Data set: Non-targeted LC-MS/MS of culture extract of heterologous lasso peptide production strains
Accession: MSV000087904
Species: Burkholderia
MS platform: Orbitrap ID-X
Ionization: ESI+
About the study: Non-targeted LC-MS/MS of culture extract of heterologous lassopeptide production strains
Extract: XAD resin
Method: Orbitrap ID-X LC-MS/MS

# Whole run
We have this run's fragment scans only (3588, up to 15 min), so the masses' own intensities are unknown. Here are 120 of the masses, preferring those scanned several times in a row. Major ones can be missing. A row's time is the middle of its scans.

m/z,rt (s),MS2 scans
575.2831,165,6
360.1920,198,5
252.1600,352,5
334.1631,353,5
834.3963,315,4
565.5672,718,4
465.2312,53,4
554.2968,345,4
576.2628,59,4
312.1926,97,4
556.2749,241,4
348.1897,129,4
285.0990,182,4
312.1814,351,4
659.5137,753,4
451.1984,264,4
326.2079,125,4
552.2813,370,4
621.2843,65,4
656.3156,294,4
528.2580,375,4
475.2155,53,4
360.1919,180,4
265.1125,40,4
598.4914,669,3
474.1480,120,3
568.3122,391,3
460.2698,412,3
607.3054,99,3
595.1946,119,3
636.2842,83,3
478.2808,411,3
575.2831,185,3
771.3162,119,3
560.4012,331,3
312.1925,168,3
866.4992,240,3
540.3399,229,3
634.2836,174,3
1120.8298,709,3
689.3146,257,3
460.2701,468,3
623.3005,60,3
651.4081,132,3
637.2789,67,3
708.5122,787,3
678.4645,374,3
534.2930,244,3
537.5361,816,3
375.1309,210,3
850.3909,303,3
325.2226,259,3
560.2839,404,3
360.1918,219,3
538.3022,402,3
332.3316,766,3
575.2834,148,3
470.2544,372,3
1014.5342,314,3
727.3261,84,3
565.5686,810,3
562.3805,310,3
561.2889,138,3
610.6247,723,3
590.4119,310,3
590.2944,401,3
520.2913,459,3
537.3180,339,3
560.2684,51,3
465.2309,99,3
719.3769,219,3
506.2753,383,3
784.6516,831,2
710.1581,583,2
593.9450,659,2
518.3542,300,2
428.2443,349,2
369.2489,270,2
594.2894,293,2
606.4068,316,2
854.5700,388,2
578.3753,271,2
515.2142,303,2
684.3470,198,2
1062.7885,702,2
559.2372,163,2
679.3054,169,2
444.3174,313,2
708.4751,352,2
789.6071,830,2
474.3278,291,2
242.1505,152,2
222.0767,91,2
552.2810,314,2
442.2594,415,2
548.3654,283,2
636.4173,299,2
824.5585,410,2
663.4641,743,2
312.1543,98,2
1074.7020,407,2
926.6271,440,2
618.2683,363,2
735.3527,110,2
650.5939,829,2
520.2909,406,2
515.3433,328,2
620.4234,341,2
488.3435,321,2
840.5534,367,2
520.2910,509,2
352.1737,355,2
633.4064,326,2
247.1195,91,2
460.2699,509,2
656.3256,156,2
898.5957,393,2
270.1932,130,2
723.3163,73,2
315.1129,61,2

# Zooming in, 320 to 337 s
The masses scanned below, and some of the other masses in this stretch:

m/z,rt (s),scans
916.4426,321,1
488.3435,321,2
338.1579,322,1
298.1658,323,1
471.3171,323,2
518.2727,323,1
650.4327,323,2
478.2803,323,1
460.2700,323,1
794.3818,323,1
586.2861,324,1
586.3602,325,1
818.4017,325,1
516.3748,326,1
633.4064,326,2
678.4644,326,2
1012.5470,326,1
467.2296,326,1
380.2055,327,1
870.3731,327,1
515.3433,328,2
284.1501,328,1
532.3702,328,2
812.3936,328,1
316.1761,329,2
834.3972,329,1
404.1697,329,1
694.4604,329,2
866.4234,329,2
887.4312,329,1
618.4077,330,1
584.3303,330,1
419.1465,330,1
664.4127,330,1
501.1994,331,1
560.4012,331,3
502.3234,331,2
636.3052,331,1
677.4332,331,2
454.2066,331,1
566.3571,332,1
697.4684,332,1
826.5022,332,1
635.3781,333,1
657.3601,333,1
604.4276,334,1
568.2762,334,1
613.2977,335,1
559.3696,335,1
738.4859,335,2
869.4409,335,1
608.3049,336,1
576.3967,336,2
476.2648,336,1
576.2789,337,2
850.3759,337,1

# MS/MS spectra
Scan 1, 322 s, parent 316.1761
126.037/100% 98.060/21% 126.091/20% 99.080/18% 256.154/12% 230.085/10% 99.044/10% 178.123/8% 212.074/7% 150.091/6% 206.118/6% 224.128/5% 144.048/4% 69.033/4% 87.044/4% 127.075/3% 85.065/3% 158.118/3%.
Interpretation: C15H26NO6+; most likely C15H25NO6 as [M+H]+. No structure assigned. Some main peaks are unassigned, so the spectrum may be mixed.

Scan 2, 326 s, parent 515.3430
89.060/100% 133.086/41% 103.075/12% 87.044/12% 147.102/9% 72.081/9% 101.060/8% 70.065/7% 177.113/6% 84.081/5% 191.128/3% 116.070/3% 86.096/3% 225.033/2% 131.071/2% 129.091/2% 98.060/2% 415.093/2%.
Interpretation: Tentative composition C24H51O11+. Estimated probability 0.75.
Peak assignments:
- 177.113 = C8H17O4+
- 147.102 = C7H15O3+
- 103.075 = C5H11O2+
- 101.060 = C5H9O2+
- 89.060 = C4H9O2+
- 87.044 = C4H7O2+

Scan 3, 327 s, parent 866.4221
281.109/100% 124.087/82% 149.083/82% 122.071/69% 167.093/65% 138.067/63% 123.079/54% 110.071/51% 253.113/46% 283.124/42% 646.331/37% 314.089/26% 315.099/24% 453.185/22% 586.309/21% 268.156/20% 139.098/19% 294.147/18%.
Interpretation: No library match. No formula scored well. Fragments with one fitting formula: 149.083 C7H9N4+, 139.098 C6H11N4+, 138.067 C6H8N3O+, 124.087 C6H10N3+, 122.071 C6H8N3+, 110.071 C5H8N3+.

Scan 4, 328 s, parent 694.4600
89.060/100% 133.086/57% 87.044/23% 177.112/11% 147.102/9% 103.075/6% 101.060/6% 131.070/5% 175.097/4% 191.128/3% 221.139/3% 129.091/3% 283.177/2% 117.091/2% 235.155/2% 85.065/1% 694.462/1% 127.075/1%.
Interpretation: C31H68NO15+; most likely C31H64O15 as [M+NH4]+. No structure assigned. Estimated probability 0.85.
Peak assignments:
- 694.462 = C31H68NO15+ precursor
- 177.112 = C8H17O4+
- 147.102 = C7H15O3+
- 131.070 = C6H11O3+
- 103.075 = C5H11O2+
- 101.060 = C5H9O2+
- 89.060 = C4H9O2+
- 87.044 = C4H7O2+

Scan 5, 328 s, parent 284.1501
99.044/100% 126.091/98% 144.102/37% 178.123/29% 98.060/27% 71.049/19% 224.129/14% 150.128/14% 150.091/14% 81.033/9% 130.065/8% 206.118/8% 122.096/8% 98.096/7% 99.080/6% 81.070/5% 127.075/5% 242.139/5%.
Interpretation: Ion formula C14H22NO5+; adduct and structure open. Estimated probability 0.94.
Peak assignments:
- 242.139 = C12H20NO4+ (C2H2O lost)
- 224.129 = C12H18NO3+ (C2H4O2 lost)
- 206.118 = C12H16NO2+ (C2H6O3 lost)
- 178.123 = C11H16NO+ (C3H6O4 lost)
- 150.128 = C10H16N+ (C4H6O5 lost)
- 150.091 = C9H12NO+ (C5H10O4 lost)
- 144.102 = C7H14NO2+ (C7H8O3 lost)
- 130.065 = C9H8N+
- 127.075 = C7H11O2+ (C7H11NO3 lost)
- 126.091 = C7H12NO+ (C7H10O4 lost)
- 122.096 = C8H12N+ (C6H10O5 lost)
- 99.080 = C6H11O+ (C8H11NO4 lost)
- 99.044 = C5H7O2+ (C9H15NO3 lost)
- 98.096 = C6H12N+ (C8H10O5 lost)
- 98.060 = C5H8NO+ (C9H14O4 lost)
- 81.070 = C6H9+
- 81.033 = C5H5O+
- 71.049 = C4H7O+

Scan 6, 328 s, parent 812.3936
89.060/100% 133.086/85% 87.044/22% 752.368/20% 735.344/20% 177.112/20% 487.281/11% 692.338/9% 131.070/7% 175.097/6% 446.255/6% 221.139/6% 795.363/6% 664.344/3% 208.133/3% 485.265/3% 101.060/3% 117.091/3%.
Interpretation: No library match. No formula scored well. Fragments with one fitting formula: 131.070 C6H11O3+, 89.060 C4H9O2+, 87.044 C4H7O2+.

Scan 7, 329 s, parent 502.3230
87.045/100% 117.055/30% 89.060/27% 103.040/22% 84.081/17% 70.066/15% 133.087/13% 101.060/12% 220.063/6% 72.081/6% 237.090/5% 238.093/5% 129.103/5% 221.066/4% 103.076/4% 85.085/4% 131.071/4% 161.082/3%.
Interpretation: C22H48NO11+; most likely C22H44O11 as [M+NH4]+. No structure assigned. Estimated probability 0.97. Likely class: Carboxylic acids and derivatives.
Peak assignments:
- 238.093 = C8H16NO7+
- 221.066 = C8H13O7+
- 117.055 = C5H9O3+
- 103.076 = C5H11O2+
- 103.040 = C4H7O3+
- 101.060 = C5H9O2+
- 89.060 = C4H9O2+
- 87.045 = C4H7O2+

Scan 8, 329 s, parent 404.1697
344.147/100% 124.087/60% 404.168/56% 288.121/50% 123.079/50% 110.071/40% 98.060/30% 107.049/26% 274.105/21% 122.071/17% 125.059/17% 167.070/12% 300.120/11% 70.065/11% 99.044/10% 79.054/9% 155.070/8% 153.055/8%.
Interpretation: C19H27NNaO7+; most likely C19H27NO7 as [M+Na]+. No structure assigned. This scan alone may not settle the call. Estimated probability 0.85.
Peak assignments:
- 404.168 = C19H27NNaO7+ precursor
- 344.147 = C17H23NNaO5+ (C2H4O2 lost)
- 300.120 = C15H19NNaO4+ (C4H8O3 lost)
- 288.121 = C14H19NNaO4+ (C5H8O3 lost)
- 274.105 = C13H17NNaO4+ (C6H10O3 lost)
- 167.070 = C9H11O3+
- 155.070 = C8H11O3+
- 153.055 = C8H9O3+
- 125.059 = C7H9O2+
- 123.079 = C6H12NaO+
- 107.049 = C7H7O+
- 99.044 = C5H7O2+
- 98.060 = C5H8NO+
- 79.054 = C6H7+
- 70.065 = C4H8N+

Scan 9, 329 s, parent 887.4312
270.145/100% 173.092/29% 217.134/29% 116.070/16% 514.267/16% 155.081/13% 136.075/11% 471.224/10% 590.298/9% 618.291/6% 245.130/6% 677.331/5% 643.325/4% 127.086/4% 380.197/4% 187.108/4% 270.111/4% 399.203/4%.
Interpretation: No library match. No formula scored well. Fragments with one fitting formula: 173.092 C7H13N2O3+, 155.081 C7H11N2O2+, 136.075 C8H10NO+, 116.070 C5H10NO2+.

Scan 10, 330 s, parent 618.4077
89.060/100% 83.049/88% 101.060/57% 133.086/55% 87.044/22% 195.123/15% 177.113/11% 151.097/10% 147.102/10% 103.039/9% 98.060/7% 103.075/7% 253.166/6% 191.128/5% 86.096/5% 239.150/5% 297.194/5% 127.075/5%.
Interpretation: Tentative composition C28H60NO13+. Estimated probability 0.57.
Peak assignments:
- 195.123 = C8H19O5+
- 191.128 = C9H19O4+
- 177.113 = C8H17O4+
- 151.097 = C6H15O4+
- 147.102 = C7H15O3+
- 127.075 = C7H11O2+
- 103.075 = C5H11O2+
- 103.039 = C4H7O3+
- 101.060 = C5H9O2+
- 98.060 = C5H8NO+
- 89.060 = C4H9O2+
- 87.044 = C4H7O2+
- 86.096 = C5H12N+
- 83.049 = C5H7O+

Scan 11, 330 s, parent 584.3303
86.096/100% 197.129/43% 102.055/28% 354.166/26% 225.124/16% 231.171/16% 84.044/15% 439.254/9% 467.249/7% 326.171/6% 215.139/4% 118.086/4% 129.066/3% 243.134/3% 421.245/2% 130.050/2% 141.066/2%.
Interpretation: C27H46N5O9+; most likely C27H45N5O9 as [M+H]+. No structure assigned. Estimated probability 0.85.
Peak assignments:
- 467.249 = C22H35N4O7+ (C5H11NO2 lost)
- 439.254 = C21H35N4O6+ (C6H11NO3 lost)
- 354.166 = C16H24N3O6+
- 326.171 = C15H24N3O5+
- 231.171 = C11H23N2O3+
- 225.124 = C11H17N2O3+
- 215.139 = C10H19N2O3+
- 197.129 = C10H17N2O2+
- 118.086 = C5H12NO2+
- 102.055 = C4H8NO2+
- 86.096 = C5H12N+
- 84.044 = C4H6NO+
Chance of each structure for C27H45N5O9 [M+H]+:
- CCC(C)C(NC(=O)C1CCC(=O)N1)C(=O)NC(CCC(=O)O)C(=O)NC(C(=O)NC(C(=O)O)C(C)C)C(C)CC (in silico) (0.15)
- other (0.85)

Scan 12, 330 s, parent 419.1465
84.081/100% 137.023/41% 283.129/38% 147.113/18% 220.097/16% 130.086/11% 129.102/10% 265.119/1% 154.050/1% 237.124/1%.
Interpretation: [M+H]+ of C20H22N2O8; best candidate, uncertain: Azotochelin, O=C(NCCCCC(NC(=O)c1cccc(O)c1O)C(=O)O)c1cccc(O)c1O. Estimated probability 0.68.
Peak assignments:
- 283.129 = C13H19N2O5+ (C7H4O3 lost)
- 220.097 = C12H14NO3+ (C8H9NO5 lost)
- 147.113 = C6H15N2O2+
- 137.023 = C7H5O3+
- 130.086 = C6H12NO2+
- 129.102 = C6H13N2O+
- 84.081 = C5H10N+
Chance of each structure for C20H22N2O8 [M+H]+:
- Azotochelin, O=C(NCCCCC(NC(=O)c1cccc(O)c1O)C(=O)O)c1cccc(O)c1O (0.68)
- other (0.32)

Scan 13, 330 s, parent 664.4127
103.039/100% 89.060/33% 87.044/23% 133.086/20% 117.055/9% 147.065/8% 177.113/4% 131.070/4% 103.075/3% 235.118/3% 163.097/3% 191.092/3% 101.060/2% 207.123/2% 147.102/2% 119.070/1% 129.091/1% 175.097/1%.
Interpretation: C29H62NO15+; most likely C29H58O15 as [M+NH4]+. No structure assigned. Estimated probability 0.99.
Peak assignments:
- 177.113 = C8H17O4+
- 147.065 = C6H11O4+
- 117.055 = C5H9O3+
- 103.039 = C4H7O3+
- 89.060 = C4H9O2+
- 87.044 = C4H7O2+

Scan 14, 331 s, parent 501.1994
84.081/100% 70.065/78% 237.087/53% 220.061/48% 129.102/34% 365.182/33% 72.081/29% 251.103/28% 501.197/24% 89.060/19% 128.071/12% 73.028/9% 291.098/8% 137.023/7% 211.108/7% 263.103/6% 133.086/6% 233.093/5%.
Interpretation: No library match. Formula candidates: C24H29N4O8+, score 0.27. Fragments with one fitting formula: 129.102 C6H13N2O+, 128.071 C6H10NO2+, 89.060 C4H9O2+, 84.081 C5H10N+, 73.028 C3H5O2+, 72.081 C4H10N+, 70.065 C4H8N+.

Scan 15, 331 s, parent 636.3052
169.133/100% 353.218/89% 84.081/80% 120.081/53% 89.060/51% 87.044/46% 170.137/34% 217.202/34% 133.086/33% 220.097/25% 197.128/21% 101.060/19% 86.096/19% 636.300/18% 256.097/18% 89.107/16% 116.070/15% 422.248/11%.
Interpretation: Tentative composition C33H42N5O8+. This scan alone may not settle the call. Estimated probability 0.77.
Peak assignments:
- 636.300 = C33H42N5O8+ precursor
- 422.248 = C30H32NO+
- 256.097 = C15H14NO3+
- 220.097 = C12H14NO3+
- 217.202 = C10H25N4O+
- 197.128 = C10H17N2O2+
- 169.133 = C9H17N2O+
- 120.081 = C8H10N+
- 116.070 = C5H10NO2+
- 101.060 = C5H9O2+
- 89.107 = C4H13N2+
- 87.044 = C4H7O2+
- 86.096 = C5H12N+
- 84.081 = C5H10N+

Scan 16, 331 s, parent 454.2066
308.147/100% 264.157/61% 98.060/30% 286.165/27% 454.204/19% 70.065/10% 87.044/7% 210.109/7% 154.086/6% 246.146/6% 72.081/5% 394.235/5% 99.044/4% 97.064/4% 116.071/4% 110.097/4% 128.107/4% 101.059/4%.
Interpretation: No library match. Formula candidates: C22H32NO9+, score 0.12. Mass differences fit C6H10O4 to 308.147. Fragments with one fitting formula: 154.086 C8H12NO2+, 98.060 C5H8NO+, 87.044 C4H7O2+, 72.081 C4H10N+, 70.065 C4H8N+.

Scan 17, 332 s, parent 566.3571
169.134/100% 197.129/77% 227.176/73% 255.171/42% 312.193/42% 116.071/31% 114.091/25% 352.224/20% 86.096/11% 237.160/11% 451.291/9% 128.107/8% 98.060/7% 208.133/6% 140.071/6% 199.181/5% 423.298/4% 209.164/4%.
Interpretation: C28H48N5O7+; most likely C28H47N5O7 as [M+H]+. No structure assigned. Estimated probability 0.96. Likely class: Polypeptides.
Peak assignments:
- 451.291 = C23H39N4O5+ (C5H9NO2 lost)
- 423.298 = C22H39N4O4+ (C6H9NO3 lost)
- 352.224 = C18H30N3O4+
- 255.171 = C13H23N2O3+
- 237.160 = C13H21N2O2+
- 227.176 = C12H23N2O2+
- 208.133 = C12H18NO2+
- 199.181 = C11H23N2O+
- 197.129 = C10H17N2O2+
- 169.134 = C9H17N2O+
- 140.071 = C7H10NO2+
- 128.107 = C7H14NO+
- 116.071 = C5H10NO2+
- 114.091 = C6H12NO+
- 98.060 = C5H8NO+
- 86.096 = C5H12N+

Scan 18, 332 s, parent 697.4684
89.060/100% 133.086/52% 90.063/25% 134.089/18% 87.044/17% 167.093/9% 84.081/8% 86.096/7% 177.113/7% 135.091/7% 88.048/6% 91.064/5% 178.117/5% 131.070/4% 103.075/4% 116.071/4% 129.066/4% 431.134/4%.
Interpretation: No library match. No formula scored well. Fragments with one fitting formula: 167.093 C7H11N4O+, 89.060 C4H9O2+, 87.044 C4H7O2+, 86.096 C5H12N+, 84.081 C5H10N+.

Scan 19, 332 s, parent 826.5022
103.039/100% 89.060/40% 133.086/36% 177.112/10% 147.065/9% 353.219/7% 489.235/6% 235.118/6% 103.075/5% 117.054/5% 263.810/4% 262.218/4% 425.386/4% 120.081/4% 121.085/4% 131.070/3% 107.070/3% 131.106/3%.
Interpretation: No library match. No formula scored well. Fragments with one fitting formula: 103.039 C4H7O3+, 89.060 C4H9O2+.

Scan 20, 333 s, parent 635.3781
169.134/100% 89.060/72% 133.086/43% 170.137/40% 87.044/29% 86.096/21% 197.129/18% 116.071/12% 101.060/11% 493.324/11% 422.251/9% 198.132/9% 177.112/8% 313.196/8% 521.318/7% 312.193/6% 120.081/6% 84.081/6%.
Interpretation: C31H51N6O8+; most likely C31H50N6O8 as [M+H]+. No structure assigned. This scan alone may not settle the call. Estimated probability 0.84.
Peak assignments:
- 493.324 = C22H45N4O8+ (C9H6N2 lost)
- 422.251 = C18H36N3O8+
- 197.129 = C10H17N2O2+
- 169.134 = C9H17N2O+
- 120.081 = C8H10N+
- 116.071 = C5H10NO2+
- 101.060 = C5H9O2+
- 87.044 = C4H7O2+
- 86.096 = C5H12N+
- 84.081 = C5H10N+

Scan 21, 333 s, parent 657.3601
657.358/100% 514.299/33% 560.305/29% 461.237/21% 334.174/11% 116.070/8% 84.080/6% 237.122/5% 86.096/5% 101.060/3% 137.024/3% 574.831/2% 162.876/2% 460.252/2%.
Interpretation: Comes out with scan 20, and together they fit one molecule, C31H50N6O8, as [M+H]+ there and [M+Na]+ here. The ion is then C31H50N6NaO8+.
Peak assignments:
- 657.358 = C31H50N6NaO8+ precursor
- 560.305 = C26H43N5NaO7+ (C5H7NO lost)
- 514.299 = C25H41N5NaO5+ (C6H9NO3 lost)
- 460.252 = C21H35N5NaO5+ (C10H15NO3 lost)
- 334.174 = C15H25N3NaO4+
- 237.122 = C10H18N2NaO3+
- 137.024 = C7H5O3+
- 116.070 = C5H10NO2+
- 101.060 = C5H9O2+
- 86.096 = C5H12N+
- 84.080 = C5H10N+

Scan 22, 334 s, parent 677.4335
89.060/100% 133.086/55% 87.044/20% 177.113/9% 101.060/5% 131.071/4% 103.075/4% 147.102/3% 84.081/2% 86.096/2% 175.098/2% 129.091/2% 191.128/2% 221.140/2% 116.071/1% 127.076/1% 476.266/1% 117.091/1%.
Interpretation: Comes out with scan 4, and together they fit one molecule, C31H64O15, as [M+NH4]+ there and [M+H]+ here. So this ion is probably C31H65O15+.
Peak assignments:
- 177.113 = C8H17O4+
- 131.071 = C6H11O3+
- 101.060 = C5H9O2+
- 89.060 = C4H9O2+
- 87.044 = C4H7O2+

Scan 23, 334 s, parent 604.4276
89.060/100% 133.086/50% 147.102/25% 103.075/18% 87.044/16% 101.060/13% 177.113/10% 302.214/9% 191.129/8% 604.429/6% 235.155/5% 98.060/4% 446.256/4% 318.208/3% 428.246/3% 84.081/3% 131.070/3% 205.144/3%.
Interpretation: C28H62NO12+; most likely C28H58O12 as [M+NH4]+. No structure assigned. Estimated probability 0.85.
Peak assignments:
- 604.429 = C28H62NO12+ precursor
- 235.155 = C11H23O5+
- 191.129 = C9H19O4+
- 177.113 = C8H17O4+
- 147.102 = C7H15O3+
- 103.075 = C5H11O2+
- 101.060 = C5H9O2+
- 89.060 = C4H9O2+
- 87.044 = C4H7O2+

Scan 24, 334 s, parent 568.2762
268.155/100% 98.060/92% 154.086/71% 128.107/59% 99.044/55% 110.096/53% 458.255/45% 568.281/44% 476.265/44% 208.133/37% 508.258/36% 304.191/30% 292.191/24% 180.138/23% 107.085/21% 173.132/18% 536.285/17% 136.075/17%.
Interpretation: Ion formula C28H42NO11+; adduct and structure open. Estimated probability 0.99.
Peak assignments:
- 568.281 = C28H42NO11+ precursor
- 476.265 = C26H38NO7+ (C2H4O4 lost)
- 458.255 = C26H36NO6+ (C2H6O5 lost)
- 304.191 = C18H26NO3+
- 292.191 = C17H26NO3+
- 268.155 = C14H22NO4+
- 208.133 = C12H18NO2+
- 180.138 = C11H18NO+
- 173.132 = C13H17+
- 154.086 = C8H12NO2+
- 136.075 = C8H10NO+
- 128.107 = C7H14NO+
- 110.096 = C7H12N+
- 107.085 = C8H11+
- 99.044 = C5H7O2+
- 98.060 = C5H8NO+

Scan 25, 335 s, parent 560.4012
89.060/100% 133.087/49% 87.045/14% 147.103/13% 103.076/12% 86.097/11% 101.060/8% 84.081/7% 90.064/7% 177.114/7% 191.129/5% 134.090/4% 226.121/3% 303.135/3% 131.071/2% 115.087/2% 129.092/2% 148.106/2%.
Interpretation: C26H58NO11+; most likely C26H54O11 as [M+NH4]+. No structure assigned. Estimated probability 0.71.
Peak assignments:
- 103.076 = C5H11O2+
- 101.060 = C5H9O2+
- 89.060 = C4H9O2+
- 87.045 = C4H7O2+

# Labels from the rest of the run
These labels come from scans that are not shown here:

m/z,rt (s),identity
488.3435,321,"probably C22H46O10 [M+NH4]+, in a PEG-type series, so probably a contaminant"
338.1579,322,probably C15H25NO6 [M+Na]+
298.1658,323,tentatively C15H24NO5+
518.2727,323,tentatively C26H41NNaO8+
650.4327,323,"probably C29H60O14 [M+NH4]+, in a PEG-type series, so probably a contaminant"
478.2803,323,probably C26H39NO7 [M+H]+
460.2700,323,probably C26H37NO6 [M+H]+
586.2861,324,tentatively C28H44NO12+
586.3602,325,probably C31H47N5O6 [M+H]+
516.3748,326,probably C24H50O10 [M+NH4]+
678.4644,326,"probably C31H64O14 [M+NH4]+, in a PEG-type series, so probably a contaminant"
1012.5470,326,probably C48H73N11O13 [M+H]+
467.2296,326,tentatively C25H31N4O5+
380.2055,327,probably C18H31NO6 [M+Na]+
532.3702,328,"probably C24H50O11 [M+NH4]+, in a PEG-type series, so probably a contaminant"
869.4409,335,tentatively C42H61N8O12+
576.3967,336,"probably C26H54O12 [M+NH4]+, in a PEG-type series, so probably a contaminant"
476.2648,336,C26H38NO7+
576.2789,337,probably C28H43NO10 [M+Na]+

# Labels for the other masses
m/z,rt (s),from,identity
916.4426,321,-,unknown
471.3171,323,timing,"probably [M+H]+ of the molecule that gives 488.3435 (C22H46O10), in a PEG-type series, so probably a contaminant"
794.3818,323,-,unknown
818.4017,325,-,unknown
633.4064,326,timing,"probably [M+H]+ of the molecule that gives 650.4327 (C29H60O14), in a PEG-type series, so probably a contaminant"
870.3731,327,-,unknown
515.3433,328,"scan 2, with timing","probably [M+H]+ of the molecule that gives 532.3702 (C24H50O11), in a PEG-type series, so probably a contaminant"
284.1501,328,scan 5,C14H22NO5+
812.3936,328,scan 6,unknown
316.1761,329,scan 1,probably C15H25NO6 [M+H]+ (the spectrum may be mixed)
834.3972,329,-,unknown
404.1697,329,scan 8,probably C19H27NO7 [M+Na]+
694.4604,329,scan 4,"probably C31H64O15 [M+NH4]+, in a PEG-type series, so probably a contaminant"
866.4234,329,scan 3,unknown
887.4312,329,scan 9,unknown
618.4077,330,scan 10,tentatively C28H60NO13+
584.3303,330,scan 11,probably C27H45N5O9 [M+H]+
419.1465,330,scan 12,"tentatively Azotochelin, C20H22N2O8 [M+H]+"
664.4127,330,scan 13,probably C29H58O15 [M+NH4]+
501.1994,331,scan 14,unknown
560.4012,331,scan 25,probably C26H54O11 [M+NH4]+
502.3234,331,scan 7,probably C22H44O11 [M+NH4]+
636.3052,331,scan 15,tentatively C33H42N5O8+
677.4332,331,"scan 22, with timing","probably [M+H]+ of the molecule that gives 694.4604 (C31H64O15), in a PEG-type series, so probably a contaminant"
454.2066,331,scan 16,unknown
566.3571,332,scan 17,probably C28H47N5O7 [M+H]+
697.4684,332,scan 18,unknown
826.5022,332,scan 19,unknown
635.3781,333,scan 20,probably C31H50N6O8 [M+H]+
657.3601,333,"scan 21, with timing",probably [M+Na]+ of the molecule that gives 635.3781 (C31H50N6O8)
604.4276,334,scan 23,probably C28H58O12 [M+NH4]+
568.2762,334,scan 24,C28H42NO11+
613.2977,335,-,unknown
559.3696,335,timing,"probably [M+H]+ of the molecule that gives 576.3967 (C26H54O12), in a PEG-type series, so probably a contaminant"
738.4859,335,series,"probably an ethoxylated polymer, in a series 44.026 Da apart in neutral mass"
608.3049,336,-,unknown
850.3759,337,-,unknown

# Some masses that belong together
- At 321 s, 2 masses probably come from one molecule, C22H46O10, in a PEG-type series, so probably a contaminant: 488.3435 [M+NH4]+ and 471.3171 [M+H]+.
- At 323 s, 2 masses probably come from one molecule, C29H60O14, in a PEG-type series, so probably a contaminant: 650.4327 [M+NH4]+ and 633.4064 [M+H]+.
- At 328 s, 2 masses probably come from one molecule, C24H50O11, in a PEG-type series, so probably a contaminant: 532.3702 [M+NH4]+ and 515.3433 [M+H]+.
- At 329 s, 2 masses probably come from one molecule, C31H64O15, in a PEG-type series, so probably a contaminant: 694.4604 [M+NH4]+ and 677.4332 [M+H]+.
- At 333 s, 2 masses probably come from one molecule, C31H50N6O8: 635.3781 [M+H]+ and 657.3601 [M+Na]+.
- At 336 s, 2 masses probably come from one molecule, C26H54O12, in a PEG-type series, so probably a contaminant: 576.3967 [M+NH4]+ and 559.3696 [M+H]+.